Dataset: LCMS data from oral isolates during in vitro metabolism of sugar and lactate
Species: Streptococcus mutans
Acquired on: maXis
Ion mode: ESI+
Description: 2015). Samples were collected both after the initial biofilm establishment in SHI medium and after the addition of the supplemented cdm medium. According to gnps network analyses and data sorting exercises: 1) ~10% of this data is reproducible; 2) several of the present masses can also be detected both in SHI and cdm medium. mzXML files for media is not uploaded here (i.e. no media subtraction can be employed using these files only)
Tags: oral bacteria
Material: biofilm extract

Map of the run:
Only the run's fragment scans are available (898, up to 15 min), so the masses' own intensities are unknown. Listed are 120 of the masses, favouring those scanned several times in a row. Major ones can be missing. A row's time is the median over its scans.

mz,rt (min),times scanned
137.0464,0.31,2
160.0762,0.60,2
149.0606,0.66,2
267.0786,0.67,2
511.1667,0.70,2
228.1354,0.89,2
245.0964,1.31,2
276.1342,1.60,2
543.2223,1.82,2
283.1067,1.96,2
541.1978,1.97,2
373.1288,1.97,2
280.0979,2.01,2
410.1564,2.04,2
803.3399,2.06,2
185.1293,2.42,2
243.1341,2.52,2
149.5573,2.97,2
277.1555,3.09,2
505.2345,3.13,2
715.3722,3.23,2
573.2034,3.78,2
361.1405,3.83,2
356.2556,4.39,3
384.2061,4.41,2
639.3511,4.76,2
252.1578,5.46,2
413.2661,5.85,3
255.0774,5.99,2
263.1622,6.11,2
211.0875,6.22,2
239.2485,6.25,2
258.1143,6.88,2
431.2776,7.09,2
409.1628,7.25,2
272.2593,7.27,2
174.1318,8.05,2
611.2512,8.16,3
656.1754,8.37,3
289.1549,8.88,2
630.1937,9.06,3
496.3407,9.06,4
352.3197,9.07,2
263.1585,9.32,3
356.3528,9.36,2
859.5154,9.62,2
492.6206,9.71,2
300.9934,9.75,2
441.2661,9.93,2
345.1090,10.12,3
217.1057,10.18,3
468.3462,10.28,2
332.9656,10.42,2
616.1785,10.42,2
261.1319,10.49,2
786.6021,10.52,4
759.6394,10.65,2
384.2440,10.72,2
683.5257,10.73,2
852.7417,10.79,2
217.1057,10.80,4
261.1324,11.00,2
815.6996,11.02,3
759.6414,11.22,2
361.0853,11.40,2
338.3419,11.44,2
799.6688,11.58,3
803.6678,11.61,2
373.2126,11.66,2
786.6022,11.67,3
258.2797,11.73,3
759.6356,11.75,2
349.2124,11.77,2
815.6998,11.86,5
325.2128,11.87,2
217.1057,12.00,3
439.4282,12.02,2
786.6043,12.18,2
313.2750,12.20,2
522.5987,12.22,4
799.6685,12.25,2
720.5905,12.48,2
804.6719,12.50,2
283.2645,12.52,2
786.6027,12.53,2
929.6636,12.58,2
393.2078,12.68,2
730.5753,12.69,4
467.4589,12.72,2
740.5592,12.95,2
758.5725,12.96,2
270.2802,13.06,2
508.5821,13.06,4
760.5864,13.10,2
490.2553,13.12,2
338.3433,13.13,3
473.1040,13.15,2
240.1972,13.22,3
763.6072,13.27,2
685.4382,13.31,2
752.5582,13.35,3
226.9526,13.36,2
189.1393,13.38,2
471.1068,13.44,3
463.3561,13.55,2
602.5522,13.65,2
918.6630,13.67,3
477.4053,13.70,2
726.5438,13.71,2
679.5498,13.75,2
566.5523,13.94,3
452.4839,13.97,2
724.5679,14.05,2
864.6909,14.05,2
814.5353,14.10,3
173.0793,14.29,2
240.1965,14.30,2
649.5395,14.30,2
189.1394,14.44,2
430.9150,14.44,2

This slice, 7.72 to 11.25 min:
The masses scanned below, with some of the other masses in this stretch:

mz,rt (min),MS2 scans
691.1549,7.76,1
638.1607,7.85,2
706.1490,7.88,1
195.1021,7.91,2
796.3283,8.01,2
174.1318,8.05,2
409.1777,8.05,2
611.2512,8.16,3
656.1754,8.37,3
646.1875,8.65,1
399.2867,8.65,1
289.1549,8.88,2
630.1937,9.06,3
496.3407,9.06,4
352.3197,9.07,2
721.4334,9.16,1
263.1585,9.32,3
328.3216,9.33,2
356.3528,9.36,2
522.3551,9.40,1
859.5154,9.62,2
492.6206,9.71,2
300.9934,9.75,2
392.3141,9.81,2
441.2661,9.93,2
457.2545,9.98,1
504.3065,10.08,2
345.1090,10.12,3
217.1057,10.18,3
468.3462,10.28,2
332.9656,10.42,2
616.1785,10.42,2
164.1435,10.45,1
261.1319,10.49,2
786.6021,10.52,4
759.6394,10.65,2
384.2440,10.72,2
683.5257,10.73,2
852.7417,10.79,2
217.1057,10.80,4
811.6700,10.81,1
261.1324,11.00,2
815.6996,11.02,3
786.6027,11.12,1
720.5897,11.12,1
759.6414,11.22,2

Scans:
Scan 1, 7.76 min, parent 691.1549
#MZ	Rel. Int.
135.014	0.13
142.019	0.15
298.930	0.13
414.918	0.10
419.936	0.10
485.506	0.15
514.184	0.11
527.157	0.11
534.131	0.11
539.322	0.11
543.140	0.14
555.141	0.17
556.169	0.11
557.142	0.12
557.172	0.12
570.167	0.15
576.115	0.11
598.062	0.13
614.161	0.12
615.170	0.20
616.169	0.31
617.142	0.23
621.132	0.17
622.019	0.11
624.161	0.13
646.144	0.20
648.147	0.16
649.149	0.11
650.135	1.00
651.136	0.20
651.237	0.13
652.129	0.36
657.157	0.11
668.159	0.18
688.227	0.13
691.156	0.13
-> Neutral losses: H2S to 657.157, HNCO to 648.147. No confident formula. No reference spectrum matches.

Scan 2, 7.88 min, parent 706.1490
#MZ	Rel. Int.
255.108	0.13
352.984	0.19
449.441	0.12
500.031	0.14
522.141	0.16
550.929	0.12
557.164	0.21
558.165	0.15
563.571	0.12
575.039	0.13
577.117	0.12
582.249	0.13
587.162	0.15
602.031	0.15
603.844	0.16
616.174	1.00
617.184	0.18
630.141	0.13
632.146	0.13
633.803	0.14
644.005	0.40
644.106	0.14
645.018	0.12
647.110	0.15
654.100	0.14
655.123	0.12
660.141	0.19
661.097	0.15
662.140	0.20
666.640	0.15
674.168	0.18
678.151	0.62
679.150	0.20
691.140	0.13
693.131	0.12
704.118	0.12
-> Neutral losses: CO to 678.151, CH2O2 to 660.141, C2H2O3 to 632.146. No confident formula. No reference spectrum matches.

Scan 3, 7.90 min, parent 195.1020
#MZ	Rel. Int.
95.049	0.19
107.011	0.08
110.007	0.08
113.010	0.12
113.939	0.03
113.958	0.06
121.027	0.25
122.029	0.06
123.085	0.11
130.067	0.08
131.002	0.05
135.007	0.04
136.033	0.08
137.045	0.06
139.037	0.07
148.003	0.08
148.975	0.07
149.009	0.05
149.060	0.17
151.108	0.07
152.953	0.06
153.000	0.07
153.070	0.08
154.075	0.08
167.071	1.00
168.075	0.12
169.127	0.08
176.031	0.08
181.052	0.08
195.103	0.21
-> Peaks explained: 167.071 C9H11O3+, 149.060 C9H9O2+, 121.027 C7H5O2+, 95.049 C6H7O+. Ion C11H15O3+, likely [M+H]+ of C11H14O3; structure open. (p = 0.98).
Candidates for C11H14O3 [M+H]+, with the chance of each: 0.25 Butyl paraben, CCCCOC(=O)c1ccc(O)cc1; 0.12 Ethyl 4-ethoxybenzoate, CCOC(=O)c1ccc(OCC)cc1; 0.63 not listed

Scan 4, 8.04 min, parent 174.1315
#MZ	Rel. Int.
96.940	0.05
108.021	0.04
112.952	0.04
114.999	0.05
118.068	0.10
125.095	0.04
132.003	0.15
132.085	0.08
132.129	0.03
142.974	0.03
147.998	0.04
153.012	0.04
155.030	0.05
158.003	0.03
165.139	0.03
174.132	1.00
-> Neutral losses: C4H8 to 118.068. No confident formula. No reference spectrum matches.

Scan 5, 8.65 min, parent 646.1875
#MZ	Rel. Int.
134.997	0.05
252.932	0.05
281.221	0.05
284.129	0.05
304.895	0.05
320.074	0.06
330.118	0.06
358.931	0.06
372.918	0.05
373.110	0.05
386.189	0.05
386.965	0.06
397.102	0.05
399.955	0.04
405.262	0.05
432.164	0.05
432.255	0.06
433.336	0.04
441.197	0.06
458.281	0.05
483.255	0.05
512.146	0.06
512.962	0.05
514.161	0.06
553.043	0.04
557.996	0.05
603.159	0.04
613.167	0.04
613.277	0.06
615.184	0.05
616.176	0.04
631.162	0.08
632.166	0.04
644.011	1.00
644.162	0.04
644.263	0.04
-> Ion formula probably C36H33KNO8+. Another ion of the same compound would help confirm this. Some main peaks are unassigned, so the spectrum may be mixed.

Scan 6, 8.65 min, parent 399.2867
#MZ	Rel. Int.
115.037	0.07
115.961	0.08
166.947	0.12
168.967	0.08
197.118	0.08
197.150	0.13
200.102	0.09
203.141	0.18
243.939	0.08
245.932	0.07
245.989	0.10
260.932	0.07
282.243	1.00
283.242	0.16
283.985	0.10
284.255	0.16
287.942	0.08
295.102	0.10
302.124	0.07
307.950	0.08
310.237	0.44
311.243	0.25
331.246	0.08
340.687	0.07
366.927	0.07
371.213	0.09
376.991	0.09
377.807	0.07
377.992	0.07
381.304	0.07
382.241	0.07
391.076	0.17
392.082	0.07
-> Candidate ion formulas, none certain: C21H39N2O5+ 0.12. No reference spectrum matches.

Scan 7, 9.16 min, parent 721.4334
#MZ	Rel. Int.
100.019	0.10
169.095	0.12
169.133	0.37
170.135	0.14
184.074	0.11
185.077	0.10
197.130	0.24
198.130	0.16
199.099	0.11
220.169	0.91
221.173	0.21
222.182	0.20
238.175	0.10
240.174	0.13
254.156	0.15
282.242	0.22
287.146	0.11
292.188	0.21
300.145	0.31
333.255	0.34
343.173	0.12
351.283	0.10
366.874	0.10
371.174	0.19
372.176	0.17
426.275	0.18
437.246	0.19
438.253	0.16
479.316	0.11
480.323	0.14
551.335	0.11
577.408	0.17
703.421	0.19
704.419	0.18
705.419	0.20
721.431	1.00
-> Neutral losses: H2O to 703.421. Ion formula probably C36H61N6O7S+. (p = 0.58).
Candidates for C36H60N6O7S [M+H]+, with the chance of each: 0.29 Mutanobactin A, CCCCCCCCCC(=O)C1C(=O)NC(CC(C)C)C(=O)NC(C)C(=O)N2CCCC2C(=O)NC(C(C)C)C(=O)NC2CSC1CNC2=O; 0.71 not listed

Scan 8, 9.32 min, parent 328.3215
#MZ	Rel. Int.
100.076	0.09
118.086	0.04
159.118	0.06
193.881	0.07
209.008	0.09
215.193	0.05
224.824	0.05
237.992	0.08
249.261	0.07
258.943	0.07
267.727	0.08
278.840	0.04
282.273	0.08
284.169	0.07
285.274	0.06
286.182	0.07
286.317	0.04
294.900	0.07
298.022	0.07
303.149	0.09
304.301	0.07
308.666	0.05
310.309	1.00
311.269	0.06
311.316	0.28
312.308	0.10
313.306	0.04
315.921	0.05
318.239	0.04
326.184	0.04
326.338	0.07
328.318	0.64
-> Peaks explained: 310.309 C20H40NO+, 118.086 C5H12NO2+, 100.076 C5H10NO+. Ion formula C20H42NO2+; adduct and structure open. (p = 0.93)

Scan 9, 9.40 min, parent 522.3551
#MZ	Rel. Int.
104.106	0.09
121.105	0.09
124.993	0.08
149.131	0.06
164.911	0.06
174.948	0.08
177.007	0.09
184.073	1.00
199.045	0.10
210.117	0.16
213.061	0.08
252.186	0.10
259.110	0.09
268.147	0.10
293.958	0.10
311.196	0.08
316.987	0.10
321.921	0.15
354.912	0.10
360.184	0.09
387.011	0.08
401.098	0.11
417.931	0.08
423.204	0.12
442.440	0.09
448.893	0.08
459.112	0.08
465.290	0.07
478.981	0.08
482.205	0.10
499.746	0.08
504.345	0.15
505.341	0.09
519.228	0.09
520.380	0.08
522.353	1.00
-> Fragments are those of a lysophosphatidylcholine. Mass fits LPC 18:1, C26H52NO7P, as [M+H]+. Double-bond position and branching are not determined.

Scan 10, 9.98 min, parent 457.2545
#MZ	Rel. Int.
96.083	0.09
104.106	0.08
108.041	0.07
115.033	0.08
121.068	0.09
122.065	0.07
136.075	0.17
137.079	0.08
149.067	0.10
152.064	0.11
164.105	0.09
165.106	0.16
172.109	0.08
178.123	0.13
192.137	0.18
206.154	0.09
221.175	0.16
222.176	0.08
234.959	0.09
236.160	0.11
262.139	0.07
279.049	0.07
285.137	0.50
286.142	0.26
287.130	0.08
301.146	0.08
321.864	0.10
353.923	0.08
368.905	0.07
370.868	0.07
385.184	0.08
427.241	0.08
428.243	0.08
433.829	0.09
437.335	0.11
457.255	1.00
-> Neutral losses: CH2O to 427.241. Low-mass fragments fit 104.106 C5H14NO+. No confident formula. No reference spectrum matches.

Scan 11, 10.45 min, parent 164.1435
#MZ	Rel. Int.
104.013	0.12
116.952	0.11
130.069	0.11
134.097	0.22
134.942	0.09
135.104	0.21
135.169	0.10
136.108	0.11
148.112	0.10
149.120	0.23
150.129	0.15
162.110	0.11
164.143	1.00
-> Ion C11H18N+, likely [M+H]+ of C11H17N; structure open. (p = 0.90)

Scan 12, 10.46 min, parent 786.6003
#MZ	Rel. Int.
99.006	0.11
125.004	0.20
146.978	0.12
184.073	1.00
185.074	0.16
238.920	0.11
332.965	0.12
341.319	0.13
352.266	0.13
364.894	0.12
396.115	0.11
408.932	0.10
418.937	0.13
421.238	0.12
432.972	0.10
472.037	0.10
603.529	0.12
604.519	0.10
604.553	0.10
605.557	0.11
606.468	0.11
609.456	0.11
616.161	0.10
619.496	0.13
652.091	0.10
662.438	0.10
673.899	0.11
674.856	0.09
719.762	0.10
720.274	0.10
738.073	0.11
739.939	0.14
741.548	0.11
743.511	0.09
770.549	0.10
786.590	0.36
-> Ion formula probably C44H85NO8P+.

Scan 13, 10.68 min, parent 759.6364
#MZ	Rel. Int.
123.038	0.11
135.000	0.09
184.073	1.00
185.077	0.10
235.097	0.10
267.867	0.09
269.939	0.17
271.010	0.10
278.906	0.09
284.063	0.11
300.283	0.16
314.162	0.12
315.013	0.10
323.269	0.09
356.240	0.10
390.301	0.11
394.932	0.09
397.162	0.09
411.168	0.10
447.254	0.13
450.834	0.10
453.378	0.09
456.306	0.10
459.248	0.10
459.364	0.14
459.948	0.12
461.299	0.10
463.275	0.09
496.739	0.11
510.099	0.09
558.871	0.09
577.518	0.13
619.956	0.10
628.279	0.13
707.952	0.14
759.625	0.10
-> Peaks explained: 461.299 C24H46O6P+, 453.378 C23H54N2O4P+, 390.301 C24H40NO3+. SM 38:1;O2, C43H87N2O6P, [M+H]+; sphingomyelin by its class-specific fragments. Only the total of carbons and double bonds is known.

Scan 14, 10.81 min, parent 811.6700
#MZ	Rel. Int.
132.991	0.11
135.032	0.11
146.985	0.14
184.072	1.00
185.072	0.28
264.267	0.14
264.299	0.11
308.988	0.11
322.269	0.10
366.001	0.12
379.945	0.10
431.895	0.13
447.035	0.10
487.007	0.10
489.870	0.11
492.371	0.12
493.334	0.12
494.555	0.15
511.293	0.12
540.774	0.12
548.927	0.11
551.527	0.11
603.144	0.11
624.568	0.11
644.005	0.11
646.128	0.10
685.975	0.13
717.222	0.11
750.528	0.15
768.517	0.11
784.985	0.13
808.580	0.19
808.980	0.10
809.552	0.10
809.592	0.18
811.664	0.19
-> Tentatively the lipid SM 42:2;O3 (C47H93N2O7P, [M+H-H2O]+).

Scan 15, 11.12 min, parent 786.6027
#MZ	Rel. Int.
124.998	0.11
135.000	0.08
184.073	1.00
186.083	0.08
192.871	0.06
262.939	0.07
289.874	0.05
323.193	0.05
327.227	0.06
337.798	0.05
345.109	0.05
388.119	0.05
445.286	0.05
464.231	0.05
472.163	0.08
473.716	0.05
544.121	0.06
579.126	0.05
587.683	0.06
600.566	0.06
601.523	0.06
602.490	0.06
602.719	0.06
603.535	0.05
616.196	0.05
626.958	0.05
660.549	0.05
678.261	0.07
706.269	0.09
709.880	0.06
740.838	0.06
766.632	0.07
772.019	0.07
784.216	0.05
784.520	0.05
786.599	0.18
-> PC 36:2, C44H84NO8P, [M+H]+; phosphatidylcholine by its class-specific fragments.

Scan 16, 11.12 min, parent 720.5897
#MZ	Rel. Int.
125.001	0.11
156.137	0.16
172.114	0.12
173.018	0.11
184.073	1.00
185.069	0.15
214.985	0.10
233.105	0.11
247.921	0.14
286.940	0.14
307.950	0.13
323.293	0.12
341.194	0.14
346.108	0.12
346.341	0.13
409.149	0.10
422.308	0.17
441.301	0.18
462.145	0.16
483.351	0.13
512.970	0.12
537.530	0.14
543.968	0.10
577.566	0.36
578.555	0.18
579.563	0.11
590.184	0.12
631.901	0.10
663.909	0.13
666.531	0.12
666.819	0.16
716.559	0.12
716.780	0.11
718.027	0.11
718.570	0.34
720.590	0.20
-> ether phosphatidylcholine; PC O-32:0; C40H82NO7P; [M+H]+.

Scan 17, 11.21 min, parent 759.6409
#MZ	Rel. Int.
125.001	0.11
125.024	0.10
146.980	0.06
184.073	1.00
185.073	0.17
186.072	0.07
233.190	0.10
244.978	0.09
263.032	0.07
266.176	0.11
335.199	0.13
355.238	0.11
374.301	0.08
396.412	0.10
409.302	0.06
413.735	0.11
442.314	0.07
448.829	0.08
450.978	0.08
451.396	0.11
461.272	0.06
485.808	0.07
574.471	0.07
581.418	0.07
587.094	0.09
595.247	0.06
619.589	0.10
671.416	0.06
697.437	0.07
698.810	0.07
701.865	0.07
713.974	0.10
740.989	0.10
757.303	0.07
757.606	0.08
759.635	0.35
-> Likely the lipid SM 38:1;O2 (C43H87N2O6P, [M+H]+). (p = 0.75)

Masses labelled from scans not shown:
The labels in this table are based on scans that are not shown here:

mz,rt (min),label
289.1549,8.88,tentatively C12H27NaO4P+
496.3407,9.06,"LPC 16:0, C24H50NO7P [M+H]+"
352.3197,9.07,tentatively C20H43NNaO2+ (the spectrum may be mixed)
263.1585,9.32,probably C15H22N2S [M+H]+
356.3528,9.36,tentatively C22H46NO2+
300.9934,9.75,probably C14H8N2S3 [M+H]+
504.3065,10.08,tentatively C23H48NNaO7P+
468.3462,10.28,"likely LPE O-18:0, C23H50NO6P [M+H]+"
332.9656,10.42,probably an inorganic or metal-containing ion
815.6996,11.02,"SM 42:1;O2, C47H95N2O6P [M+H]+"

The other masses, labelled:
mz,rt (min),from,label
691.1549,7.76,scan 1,unknown
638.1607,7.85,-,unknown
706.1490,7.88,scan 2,unknown
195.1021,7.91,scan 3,probably C11H14O3 [M+H]+
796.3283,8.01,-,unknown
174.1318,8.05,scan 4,unknown
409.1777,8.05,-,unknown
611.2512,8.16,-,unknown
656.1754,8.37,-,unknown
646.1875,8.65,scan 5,tentatively C36H33KNO8+ (the spectrum may be mixed)
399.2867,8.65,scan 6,unknown
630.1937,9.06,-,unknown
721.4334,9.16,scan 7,tentatively C36H61N6O7S+
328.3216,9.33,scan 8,C20H42NO2+
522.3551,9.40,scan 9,"LPC 18:1, C26H52NO7P [M+H]+"
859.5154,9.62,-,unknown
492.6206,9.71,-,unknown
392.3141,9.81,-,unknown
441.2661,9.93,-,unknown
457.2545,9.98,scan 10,unknown
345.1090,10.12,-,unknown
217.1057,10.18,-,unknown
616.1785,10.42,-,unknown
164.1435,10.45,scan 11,probably C11H17N [M+H]+
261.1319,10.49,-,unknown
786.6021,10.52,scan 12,tentatively C44H85NO8P+
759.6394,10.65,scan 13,"SM 38:1;O2, C43H87N2O6P [M+H]+"
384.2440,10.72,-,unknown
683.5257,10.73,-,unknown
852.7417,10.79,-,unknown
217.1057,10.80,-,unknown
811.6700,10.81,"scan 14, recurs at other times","tentatively SM 42:2;O3, C47H93N2O7P [M+H-H2O]+ (perhaps background, or a peak's tail)"
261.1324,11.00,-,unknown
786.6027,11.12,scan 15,"PC 36:2, C44H84NO8P [M+H]+"
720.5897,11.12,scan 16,"PC O-32:0, C40H82NO7P [M+H]+"
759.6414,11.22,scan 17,"likely SM 38:1;O2, C43H87N2O6P [M+H]+"